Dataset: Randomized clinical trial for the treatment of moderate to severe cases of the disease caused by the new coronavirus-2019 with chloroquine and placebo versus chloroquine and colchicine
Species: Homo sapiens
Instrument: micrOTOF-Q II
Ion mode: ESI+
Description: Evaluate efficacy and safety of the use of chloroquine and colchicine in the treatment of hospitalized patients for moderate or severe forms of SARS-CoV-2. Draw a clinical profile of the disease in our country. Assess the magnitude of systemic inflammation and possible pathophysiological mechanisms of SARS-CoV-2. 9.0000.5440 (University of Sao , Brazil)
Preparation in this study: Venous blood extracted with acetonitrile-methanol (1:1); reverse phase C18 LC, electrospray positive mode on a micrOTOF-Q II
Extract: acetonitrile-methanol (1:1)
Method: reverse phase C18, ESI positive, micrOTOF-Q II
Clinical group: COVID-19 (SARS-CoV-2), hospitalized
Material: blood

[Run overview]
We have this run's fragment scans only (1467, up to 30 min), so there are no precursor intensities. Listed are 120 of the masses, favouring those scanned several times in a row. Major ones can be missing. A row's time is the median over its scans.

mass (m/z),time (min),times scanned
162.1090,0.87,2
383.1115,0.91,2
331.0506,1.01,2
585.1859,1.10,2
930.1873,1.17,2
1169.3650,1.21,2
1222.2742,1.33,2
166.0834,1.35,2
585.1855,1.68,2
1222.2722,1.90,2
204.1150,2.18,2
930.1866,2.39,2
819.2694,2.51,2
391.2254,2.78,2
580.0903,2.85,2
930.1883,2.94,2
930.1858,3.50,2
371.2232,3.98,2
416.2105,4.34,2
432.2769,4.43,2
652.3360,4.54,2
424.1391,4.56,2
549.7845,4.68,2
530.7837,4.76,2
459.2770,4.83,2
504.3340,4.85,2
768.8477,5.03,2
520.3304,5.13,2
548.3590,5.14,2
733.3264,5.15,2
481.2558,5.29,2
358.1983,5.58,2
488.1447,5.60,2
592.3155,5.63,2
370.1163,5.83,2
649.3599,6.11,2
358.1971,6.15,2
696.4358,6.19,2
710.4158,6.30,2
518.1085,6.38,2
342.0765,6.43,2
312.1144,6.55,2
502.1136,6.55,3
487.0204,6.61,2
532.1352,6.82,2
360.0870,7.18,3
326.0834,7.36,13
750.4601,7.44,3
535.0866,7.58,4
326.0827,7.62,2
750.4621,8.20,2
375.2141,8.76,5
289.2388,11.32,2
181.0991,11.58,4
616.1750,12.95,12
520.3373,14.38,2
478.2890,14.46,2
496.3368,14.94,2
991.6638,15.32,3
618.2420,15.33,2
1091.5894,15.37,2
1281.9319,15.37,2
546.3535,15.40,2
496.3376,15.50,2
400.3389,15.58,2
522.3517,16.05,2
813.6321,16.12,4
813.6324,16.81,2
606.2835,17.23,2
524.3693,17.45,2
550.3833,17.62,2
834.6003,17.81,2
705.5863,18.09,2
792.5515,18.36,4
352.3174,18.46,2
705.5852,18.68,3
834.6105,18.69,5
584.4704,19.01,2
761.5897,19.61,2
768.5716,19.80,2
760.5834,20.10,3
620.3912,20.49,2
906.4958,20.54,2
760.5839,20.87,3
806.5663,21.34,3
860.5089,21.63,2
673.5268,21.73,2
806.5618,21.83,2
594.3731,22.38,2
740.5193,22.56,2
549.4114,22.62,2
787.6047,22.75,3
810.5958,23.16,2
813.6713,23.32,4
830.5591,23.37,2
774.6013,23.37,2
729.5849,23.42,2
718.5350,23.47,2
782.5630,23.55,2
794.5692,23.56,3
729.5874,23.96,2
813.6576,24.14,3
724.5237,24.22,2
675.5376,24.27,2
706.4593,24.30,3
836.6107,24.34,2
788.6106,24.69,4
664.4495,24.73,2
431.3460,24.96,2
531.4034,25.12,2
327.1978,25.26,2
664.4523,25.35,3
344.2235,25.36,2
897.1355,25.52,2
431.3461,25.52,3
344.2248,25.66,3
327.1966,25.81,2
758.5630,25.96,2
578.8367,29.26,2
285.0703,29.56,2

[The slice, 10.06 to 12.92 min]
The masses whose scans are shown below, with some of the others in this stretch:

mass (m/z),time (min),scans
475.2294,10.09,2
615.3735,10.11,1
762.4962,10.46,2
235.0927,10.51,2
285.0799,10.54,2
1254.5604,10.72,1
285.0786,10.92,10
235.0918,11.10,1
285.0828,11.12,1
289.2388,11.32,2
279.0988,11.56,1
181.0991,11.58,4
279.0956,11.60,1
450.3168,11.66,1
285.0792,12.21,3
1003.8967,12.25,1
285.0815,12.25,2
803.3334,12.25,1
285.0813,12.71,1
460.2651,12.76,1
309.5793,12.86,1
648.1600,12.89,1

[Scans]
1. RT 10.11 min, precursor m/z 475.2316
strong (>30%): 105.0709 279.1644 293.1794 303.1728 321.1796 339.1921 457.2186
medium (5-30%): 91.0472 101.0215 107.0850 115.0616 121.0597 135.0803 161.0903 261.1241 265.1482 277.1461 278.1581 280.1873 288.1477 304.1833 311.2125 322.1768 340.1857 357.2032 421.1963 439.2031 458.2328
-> Tentatively Methylprednisolone hemisuccinate, CC1CC2C(C(O)CC3(C)C2CCC3(O)C(=O)COC(=O)CCC(=O)O)C2(C)C=CC(=O)C=C12 or a related isomer (C26H34O8, [M+H]+).

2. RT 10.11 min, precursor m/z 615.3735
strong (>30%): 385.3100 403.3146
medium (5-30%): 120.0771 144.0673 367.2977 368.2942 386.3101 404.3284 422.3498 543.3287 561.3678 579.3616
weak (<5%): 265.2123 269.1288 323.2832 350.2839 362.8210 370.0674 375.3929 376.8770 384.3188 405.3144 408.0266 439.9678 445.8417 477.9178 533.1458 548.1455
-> Likely formula C32H54O11 ([M+H]+, ion C32H55O11+). Estimated probability 0.79. Likely class: Steroids and steroid derivatives.
Assigned peaks:
385.3100 C26H41O2+
405.3144 C29H41O+
543.3287 C32H47O7+

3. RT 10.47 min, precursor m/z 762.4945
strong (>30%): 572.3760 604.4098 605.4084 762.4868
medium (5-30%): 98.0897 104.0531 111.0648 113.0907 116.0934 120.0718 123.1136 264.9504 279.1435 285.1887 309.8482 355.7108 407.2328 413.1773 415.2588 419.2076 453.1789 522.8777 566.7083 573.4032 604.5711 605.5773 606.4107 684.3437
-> Low-mass fragments fit 111.0648 C4H7N4+.

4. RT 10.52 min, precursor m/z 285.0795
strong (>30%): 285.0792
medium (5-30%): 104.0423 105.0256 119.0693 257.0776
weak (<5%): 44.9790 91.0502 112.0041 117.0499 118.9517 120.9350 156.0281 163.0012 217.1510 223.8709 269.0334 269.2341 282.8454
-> Best ion formula, uncertain: C16H14ClN2O+. A better scan would help confirm this.

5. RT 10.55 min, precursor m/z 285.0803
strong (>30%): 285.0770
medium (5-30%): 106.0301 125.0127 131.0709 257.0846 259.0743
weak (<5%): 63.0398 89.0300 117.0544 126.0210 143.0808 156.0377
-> Best ion formula, uncertain: C16H14ClN2O+. A better scan would help confirm this. Estimated probability 0.66.
Assigned peaks:
257.0846 C15H14ClN2+ (CO lost)
285.0770 C16H14ClN2O+ (precursor)

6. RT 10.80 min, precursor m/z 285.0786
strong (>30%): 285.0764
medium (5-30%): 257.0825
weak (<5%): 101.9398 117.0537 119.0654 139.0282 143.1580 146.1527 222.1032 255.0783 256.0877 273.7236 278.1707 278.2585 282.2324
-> Ion formula C16H14ClN2O+; adduct and structure open. A better scan would help confirm this.

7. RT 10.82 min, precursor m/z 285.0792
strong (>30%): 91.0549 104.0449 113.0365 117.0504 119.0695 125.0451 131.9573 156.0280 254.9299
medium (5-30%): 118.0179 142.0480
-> Ion formula C16H14ClN2O+; adduct and structure open. A better scan would help confirm this.

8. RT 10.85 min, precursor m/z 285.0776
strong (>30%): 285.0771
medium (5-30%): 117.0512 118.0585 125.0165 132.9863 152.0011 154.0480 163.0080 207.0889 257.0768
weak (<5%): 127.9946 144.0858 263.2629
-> Ion formula C16H14ClN2O+; adduct and structure open. A better scan would help confirm this.

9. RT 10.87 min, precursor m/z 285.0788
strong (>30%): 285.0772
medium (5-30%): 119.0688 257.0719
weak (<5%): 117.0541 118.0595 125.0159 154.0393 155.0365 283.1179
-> Ion formula C16H14ClN2O+; adduct and structure open. A better scan would help confirm this.

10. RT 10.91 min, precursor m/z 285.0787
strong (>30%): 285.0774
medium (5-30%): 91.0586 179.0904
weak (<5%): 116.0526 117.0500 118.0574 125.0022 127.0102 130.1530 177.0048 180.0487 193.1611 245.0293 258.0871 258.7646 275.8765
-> Ion formula C16H14ClN2O+; adduct and structure open. A better scan would help confirm this.

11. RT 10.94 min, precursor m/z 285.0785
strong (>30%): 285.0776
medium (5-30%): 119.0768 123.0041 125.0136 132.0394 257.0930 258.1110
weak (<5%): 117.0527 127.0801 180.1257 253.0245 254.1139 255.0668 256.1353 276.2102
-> Ion formula C16H14ClN2O+; adduct and structure open. A better scan would help confirm this.

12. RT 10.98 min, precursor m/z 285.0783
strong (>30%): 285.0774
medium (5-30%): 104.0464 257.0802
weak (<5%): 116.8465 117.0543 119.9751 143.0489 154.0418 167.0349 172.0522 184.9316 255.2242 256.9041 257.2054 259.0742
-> Likely formula C16H13ClN2O ([M+H]+, ion C16H14ClN2O+).

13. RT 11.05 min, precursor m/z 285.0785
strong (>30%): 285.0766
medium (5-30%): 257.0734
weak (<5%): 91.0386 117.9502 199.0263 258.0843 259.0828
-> Ion formula C16H14ClN2O+; adduct and structure open. A better scan would help confirm this.

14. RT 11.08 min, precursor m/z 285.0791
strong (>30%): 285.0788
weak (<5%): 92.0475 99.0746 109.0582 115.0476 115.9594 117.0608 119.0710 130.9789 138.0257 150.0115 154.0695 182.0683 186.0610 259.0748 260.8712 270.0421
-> Ion formula C16H14ClN2O+; adduct and structure open. A better scan would help confirm this.

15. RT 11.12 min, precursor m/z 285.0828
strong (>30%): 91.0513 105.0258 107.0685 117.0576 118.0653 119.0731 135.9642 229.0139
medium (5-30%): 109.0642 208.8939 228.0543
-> Low-mass fragments fit 118.0653 C8H8N+, 107.0685 C4H11O3+. Candidate ion formulas, none certain: C8H18N2O7P+, score 0.10.

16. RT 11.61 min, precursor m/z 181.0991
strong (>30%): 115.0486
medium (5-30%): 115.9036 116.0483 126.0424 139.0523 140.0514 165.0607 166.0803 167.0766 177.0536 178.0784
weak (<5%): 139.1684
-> Losses from the precursor: C3H6 to 139.0523.

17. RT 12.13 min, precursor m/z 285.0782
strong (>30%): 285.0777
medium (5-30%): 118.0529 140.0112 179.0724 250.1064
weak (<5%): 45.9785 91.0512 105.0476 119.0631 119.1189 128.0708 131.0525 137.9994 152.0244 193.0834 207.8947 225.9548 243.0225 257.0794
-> Best ion formula, uncertain: C16H14ClN2O+. A better scan would help confirm this.

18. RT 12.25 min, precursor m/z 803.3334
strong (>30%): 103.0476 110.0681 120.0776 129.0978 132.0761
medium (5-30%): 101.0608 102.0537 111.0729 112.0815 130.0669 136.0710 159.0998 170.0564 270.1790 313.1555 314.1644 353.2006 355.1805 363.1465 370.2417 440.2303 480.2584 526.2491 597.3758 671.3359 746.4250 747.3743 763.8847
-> Low-mass fragments fit 102.0537 C4H8NO2+, 101.0608 C5H9O2+.

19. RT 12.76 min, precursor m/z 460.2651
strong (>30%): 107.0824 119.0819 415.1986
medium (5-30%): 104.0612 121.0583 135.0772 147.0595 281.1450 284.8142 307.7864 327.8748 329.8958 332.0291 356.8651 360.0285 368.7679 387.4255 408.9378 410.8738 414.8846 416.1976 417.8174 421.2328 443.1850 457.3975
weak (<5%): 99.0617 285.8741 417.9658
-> Best ion formula, uncertain: C26H38NO6+. Much of the strong signal is not assigned to this ion.

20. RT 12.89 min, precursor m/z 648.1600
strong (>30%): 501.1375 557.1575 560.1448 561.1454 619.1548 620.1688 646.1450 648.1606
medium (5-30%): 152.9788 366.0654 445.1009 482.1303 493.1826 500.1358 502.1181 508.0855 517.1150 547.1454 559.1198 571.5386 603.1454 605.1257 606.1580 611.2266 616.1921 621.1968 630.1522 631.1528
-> Losses from the precursor: H2O to 630.1522, CO to 620.1688.

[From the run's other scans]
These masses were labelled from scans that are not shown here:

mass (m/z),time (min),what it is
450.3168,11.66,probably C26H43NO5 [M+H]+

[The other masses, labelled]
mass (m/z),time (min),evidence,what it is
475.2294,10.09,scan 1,"tentatively Methylprednisolone hemisuccinate or an isomer, C26H34O8 [M+H]+"
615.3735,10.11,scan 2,probably C32H54O11 [M+H]+
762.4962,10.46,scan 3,not assigned
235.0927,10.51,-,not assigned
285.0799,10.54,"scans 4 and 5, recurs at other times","tentatively C16H14ClN2O+ (perhaps background, or a peak's tail)"
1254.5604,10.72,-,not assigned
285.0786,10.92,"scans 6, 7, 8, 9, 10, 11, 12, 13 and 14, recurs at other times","probably C16H13ClN2O [M+H]+ (perhaps background, or a peak's tail)"
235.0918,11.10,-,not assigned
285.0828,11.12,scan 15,not assigned
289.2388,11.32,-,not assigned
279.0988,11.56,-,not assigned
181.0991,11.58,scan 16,not assigned
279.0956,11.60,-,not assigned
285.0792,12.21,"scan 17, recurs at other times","tentatively C16H14ClN2O+ (perhaps background, or a peak's tail)"
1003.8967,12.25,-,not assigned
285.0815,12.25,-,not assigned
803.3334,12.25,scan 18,not assigned
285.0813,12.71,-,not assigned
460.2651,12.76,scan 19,tentatively C26H38NO6+ (the spectrum may be mixed)
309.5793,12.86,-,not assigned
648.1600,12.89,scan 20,not assigned